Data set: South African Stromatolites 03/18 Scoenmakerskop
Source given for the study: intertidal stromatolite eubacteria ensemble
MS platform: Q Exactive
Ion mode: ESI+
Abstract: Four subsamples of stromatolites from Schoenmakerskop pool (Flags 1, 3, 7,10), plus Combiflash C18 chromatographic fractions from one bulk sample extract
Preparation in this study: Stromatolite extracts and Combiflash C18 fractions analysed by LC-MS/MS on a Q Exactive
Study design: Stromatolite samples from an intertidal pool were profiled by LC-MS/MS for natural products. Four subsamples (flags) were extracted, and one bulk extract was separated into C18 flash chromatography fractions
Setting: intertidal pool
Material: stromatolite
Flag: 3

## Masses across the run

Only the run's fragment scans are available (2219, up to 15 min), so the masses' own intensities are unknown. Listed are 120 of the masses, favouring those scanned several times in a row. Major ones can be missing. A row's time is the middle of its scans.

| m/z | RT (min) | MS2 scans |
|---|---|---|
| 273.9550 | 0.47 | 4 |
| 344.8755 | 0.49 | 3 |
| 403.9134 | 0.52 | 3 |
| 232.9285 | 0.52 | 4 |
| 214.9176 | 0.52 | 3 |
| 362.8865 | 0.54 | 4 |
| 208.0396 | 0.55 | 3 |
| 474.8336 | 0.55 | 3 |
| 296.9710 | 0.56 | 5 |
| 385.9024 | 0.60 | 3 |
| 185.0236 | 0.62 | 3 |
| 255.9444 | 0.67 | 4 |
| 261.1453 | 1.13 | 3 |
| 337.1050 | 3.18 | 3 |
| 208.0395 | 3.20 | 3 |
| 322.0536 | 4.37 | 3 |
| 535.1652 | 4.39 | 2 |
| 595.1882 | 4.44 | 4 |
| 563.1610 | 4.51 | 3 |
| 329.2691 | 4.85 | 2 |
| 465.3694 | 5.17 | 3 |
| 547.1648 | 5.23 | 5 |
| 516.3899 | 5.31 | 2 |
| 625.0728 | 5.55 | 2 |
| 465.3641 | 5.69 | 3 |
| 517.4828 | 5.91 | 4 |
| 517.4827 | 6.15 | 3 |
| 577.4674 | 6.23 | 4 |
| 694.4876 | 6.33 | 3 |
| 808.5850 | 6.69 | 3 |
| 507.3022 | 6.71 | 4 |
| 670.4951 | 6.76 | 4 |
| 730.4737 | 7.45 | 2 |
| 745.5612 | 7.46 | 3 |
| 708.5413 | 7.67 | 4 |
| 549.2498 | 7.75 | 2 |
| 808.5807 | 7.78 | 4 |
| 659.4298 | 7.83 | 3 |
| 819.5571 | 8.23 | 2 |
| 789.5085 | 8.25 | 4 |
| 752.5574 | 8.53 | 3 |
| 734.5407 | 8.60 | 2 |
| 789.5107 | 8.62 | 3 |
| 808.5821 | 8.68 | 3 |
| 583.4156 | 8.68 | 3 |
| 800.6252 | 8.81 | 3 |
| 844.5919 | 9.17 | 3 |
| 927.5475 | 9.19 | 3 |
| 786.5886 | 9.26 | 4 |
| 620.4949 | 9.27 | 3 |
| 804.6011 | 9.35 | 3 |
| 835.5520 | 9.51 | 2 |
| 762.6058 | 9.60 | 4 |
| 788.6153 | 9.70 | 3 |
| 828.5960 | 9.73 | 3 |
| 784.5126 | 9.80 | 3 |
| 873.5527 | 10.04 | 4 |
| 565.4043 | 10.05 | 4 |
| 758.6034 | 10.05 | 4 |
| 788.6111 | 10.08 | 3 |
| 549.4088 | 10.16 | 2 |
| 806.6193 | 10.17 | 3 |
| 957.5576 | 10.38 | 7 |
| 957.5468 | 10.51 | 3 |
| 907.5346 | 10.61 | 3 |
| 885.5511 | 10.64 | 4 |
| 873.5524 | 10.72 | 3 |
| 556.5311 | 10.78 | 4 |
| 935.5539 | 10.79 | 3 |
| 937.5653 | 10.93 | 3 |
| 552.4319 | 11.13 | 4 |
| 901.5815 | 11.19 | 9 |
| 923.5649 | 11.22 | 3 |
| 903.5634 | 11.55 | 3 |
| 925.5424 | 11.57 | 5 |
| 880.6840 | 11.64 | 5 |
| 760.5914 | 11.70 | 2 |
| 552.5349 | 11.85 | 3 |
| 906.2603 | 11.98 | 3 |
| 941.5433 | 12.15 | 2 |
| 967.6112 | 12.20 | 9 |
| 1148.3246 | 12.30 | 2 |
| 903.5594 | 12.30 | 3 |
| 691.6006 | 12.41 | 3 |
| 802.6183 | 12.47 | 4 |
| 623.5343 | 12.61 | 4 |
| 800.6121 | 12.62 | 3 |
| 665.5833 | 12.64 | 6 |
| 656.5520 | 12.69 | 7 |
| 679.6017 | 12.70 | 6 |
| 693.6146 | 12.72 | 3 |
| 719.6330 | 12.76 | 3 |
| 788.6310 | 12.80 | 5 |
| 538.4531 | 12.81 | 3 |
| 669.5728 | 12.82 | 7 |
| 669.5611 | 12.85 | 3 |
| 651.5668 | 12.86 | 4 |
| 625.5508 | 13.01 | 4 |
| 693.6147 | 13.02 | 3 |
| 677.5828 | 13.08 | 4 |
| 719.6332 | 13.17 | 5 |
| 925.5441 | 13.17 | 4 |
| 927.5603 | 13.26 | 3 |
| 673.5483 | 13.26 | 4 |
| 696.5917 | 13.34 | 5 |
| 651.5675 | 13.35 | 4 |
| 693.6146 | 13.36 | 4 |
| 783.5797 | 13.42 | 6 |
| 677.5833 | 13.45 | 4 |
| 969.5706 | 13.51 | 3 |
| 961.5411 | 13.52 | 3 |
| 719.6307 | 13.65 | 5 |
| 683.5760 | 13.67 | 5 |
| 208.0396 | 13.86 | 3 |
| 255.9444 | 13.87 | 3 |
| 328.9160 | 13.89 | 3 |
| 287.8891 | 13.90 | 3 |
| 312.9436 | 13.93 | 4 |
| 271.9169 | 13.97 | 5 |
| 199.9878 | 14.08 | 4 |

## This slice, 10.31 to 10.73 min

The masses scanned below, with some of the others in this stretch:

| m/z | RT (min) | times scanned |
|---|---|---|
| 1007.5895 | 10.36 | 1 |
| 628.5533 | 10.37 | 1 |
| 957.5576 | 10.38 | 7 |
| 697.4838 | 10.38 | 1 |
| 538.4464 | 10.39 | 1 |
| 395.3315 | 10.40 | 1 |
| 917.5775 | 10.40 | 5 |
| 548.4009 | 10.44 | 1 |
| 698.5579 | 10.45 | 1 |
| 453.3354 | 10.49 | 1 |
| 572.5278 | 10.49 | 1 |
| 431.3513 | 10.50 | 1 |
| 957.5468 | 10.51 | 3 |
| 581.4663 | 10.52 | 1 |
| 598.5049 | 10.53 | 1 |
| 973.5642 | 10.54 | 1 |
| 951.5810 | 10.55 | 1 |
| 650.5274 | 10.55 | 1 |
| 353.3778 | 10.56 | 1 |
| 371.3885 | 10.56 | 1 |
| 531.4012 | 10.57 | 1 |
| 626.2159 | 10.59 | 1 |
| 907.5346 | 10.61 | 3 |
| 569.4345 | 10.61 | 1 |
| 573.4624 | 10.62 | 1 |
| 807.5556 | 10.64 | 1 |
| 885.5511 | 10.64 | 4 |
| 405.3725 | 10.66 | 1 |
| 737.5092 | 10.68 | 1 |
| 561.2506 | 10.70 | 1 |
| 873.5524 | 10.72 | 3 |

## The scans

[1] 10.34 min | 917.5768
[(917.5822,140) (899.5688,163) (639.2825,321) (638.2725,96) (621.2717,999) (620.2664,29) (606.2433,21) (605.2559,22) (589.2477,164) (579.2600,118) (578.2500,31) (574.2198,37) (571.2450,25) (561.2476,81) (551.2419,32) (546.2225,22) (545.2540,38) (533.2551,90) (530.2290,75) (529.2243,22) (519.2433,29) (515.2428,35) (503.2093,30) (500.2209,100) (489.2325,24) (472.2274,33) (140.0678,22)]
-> Ion formula probably C56H77N4O7+.

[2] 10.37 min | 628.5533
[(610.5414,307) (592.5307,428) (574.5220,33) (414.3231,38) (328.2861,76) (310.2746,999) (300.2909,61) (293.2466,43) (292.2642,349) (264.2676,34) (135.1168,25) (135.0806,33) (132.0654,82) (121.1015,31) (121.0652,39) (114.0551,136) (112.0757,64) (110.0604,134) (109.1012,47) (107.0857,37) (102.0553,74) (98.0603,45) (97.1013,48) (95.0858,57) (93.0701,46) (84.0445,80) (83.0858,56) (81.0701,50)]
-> Tentatively the lipid Cer 37:1;O5 (C37H73NO6, [M+H]+).

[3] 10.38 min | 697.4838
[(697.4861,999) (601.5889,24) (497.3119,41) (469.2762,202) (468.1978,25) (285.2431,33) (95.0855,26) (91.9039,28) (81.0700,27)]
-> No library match. No formula scored well. Small ions: 95.0855 C7H11+, 81.0700 C6H9+.

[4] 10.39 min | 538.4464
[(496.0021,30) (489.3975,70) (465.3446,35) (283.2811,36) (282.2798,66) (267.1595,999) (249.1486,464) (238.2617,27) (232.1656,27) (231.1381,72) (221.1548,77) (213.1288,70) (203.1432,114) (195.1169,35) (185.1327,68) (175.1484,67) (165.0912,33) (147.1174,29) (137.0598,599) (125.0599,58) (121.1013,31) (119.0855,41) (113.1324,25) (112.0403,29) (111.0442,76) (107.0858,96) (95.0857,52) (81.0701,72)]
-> Ion formula probably C32H60NO5+.

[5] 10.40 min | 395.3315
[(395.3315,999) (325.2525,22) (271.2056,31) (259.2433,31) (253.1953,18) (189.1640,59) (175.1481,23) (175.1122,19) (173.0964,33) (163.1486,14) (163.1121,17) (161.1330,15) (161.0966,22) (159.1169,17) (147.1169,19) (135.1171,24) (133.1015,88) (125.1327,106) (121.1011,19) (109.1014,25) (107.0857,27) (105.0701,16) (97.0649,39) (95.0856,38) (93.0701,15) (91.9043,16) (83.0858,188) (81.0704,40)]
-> Likely formula C28H42O ([M+H]+, ion C28H43O+). Class: Steroids and steroid derivatives.
Chance of each structure for C28H42O [M+H]+: CC(C)C(C)C=CC(C)C1CCC2C3C=CC4=CC(=O)CCC4(C)C3CCC12C 0.23; CC(C)C(C)C=CC(C)C1CCCC23C=CC4=CC(=O)CCC4(C)C2CCC13C 0.06; other 0.71

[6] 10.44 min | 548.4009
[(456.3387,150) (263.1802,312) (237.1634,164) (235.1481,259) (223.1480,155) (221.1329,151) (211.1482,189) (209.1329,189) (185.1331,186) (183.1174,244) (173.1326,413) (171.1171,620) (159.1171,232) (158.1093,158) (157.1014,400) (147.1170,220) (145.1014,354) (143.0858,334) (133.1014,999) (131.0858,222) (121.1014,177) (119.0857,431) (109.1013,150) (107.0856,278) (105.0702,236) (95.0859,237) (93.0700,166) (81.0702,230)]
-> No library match. No formula scored well. Small ions: 173.1326 C13H17+, 171.1171 C13H15+, 157.1014 C12H13+, 133.1014 C10H13+, 119.0857 C9H11+.

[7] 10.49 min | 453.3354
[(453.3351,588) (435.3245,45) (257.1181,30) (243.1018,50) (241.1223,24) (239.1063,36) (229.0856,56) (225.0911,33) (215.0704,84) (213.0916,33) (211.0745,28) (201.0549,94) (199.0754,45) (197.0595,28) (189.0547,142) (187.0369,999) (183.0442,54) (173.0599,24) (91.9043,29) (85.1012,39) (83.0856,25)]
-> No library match. Candidate ion formulas, none certain: C23H50O6P+ 0.55. The first would be C23H49O6P as [M+H]+.

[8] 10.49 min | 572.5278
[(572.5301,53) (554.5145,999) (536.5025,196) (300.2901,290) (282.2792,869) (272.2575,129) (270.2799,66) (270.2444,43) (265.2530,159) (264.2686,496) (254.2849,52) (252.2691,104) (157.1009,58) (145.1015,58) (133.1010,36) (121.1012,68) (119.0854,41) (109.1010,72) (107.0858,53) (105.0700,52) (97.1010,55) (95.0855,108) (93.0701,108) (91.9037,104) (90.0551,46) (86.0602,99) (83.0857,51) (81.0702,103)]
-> Likely formula C34H69NO5 ([M+H]+, ion C34H70NO5+).

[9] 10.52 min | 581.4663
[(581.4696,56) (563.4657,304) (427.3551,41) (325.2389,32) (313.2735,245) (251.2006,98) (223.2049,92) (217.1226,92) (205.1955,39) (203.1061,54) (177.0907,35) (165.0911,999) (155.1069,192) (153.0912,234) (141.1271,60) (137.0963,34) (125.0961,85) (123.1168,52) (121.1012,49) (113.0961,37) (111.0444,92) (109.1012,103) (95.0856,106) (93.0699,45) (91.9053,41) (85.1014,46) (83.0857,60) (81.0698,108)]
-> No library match. No formula scored well. Small ions: 155.1069 C9H15O2+, 111.0444 C6H7O2+, 109.1012 C8H13+, 95.0856 C7H11+, 81.0698 C6H9+.

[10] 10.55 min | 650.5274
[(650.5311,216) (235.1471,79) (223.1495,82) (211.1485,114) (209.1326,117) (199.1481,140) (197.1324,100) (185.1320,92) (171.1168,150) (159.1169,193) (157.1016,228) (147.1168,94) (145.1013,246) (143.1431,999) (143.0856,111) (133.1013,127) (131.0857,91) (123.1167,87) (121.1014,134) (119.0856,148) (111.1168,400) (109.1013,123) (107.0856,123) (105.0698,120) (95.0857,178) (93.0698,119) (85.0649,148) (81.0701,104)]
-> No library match. Candidate ion formulas, none certain: C39H73NO4P+ 0.22. Small ions: 159.1169 C12H15+, 157.1016 C12H13+, 145.1013 C11H13+, 111.1168 C8H15+, 95.0857 C7H11+.

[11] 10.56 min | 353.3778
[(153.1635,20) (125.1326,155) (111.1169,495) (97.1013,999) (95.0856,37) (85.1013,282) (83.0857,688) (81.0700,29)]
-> Likely formula C24H48O ([M+H]+, ion C24H49O+).

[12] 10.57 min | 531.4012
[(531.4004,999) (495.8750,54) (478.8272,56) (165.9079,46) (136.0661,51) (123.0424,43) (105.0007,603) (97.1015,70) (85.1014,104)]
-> Ion formula probably C31H56NaO5+. This ion alone may not settle the call.

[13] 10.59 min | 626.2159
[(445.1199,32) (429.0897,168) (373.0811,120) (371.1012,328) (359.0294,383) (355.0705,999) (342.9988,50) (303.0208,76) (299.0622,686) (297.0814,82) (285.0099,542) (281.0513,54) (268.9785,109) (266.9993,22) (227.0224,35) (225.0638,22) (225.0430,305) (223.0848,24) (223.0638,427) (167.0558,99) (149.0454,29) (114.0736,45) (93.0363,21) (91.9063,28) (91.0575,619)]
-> Reads as siloxane background ion.

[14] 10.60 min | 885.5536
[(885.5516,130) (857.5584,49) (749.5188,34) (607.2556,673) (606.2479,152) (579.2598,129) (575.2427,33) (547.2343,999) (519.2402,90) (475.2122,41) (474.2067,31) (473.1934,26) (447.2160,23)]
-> [M+H]+ of C55H72N4O6; a weak lead is Pheophytin-b, C=Cc1c(C)c2cc3nc(c4c5[nH]c(cc6nc(cc1[nH]2)C(C=O)=C6CC)c(C)c5C(=O)C4C(=O)OC)C(CCC(=O)OCC=C(C)CCCC(C)CCCC(C)CCCC(C)C)C3C or something close to it.
Chance of each structure for C55H72N4O6 [M+H]+: Pheophytin-b, C=Cc1c(C)c2cc3nc(c4c5[nH]c(cc6nc(cc1[nH]2)C(C=O)=C6CC)c(C)c5C(=O)C4C(=O)OC)C(CCC(=O)OCC=C(C)CCCC(C)CCCC(C)CCCC(C)C)C3C 0.39; other 0.61

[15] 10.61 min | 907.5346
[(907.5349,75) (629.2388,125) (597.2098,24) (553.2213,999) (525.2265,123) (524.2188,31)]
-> Appears at about the same time as scan 14, and the two masses fit one molecule, C55H72N4O6, as [M+H]+ there and [M+Na]+ here. So this ion is probably C55H72N4NaO6+.

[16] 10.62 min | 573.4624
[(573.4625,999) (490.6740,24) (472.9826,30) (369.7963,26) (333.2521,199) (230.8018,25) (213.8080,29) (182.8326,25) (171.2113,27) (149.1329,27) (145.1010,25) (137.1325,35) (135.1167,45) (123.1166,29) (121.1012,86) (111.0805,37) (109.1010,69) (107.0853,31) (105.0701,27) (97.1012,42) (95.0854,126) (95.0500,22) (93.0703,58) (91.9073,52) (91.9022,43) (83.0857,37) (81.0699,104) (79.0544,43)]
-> Ion formula probably C35H61N2O4+. This ion alone may not settle the call.

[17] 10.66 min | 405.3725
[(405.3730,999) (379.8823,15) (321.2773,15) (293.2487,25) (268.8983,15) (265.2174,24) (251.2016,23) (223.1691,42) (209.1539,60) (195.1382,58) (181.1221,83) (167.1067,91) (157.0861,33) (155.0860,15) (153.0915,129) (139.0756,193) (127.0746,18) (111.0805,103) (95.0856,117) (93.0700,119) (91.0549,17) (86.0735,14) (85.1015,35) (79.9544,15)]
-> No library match. Candidate ion formulas, none certain: C27H49O2+ 0.83. Small ions: 95.0856 C7H11+, 93.0700 C7H9+, 91.0549 C7H7+, 85.1015 C6H13+.

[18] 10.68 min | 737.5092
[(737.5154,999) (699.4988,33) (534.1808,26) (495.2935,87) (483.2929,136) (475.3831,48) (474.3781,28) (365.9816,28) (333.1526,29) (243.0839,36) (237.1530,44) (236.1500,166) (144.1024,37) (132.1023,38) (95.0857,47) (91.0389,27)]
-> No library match. No formula scored well. Small ions: 144.1024 C7H14NO2+, 132.1023 C6H14NO2+, 95.0857 C7H11+, 91.0389 C3H7O3+.

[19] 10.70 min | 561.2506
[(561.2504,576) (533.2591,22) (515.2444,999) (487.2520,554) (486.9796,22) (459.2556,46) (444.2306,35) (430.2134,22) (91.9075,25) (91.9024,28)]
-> Ion formula probably C34H33N4O4+.

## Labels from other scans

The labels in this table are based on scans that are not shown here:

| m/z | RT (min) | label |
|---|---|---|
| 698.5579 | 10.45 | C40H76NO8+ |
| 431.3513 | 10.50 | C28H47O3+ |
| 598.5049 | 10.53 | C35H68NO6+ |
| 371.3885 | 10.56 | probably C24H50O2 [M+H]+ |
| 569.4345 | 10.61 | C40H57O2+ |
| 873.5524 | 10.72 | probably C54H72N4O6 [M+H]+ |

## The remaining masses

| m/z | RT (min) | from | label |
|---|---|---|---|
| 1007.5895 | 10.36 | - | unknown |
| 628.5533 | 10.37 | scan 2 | tentatively Cer 37:1;O5, C37H73NO6 [M+H]+ |
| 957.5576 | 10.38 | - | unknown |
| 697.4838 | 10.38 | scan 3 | unknown |
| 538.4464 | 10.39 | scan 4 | tentatively C32H60NO5+ |
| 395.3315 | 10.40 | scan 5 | probably C28H42O [M+H]+ |
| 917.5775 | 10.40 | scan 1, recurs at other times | tentatively C56H77N4O7+ (perhaps background, or a peak's tail) |
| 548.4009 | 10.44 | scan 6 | unknown |
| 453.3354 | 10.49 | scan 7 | unknown |
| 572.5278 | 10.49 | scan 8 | probably C34H69NO5 [M+H]+ |
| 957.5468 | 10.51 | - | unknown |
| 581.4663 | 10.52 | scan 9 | unknown |
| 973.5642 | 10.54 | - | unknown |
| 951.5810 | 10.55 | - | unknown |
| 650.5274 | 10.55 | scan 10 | unknown |
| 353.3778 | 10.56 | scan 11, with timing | probably [M+H-H2O]+ of the molecule that gives 371.3885 (C24H50O2) |
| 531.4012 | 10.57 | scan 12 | tentatively C31H56NaO5+ |
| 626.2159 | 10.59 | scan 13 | probably a siloxane background ion |
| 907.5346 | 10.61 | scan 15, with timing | probably [M+Na]+ of the molecule that gives 885.5511 (tentatively Pheophytin-b or an isomer) |
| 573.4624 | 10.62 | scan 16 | tentatively C35H61N2O4+ |
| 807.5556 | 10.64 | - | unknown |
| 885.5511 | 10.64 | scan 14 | tentatively Pheophytin-b or an isomer, C55H72N4O6 [M+H]+ |
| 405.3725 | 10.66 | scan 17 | unknown |
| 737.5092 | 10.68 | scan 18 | unknown |
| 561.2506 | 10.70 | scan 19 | tentatively C34H33N4O4+ |

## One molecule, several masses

- At 10.56 min, 2 masses probably come from one molecule, C24H50O2: 371.3885 [M+H]+ and 353.3778 [M+H-H2O]+.
- At 10.64 min, 2 masses probably come from one molecule, tentatively Pheophytin-b or an isomer (C55H72N4O6): 885.5511 [M+H]+ and 907.5346 [M+Na]+.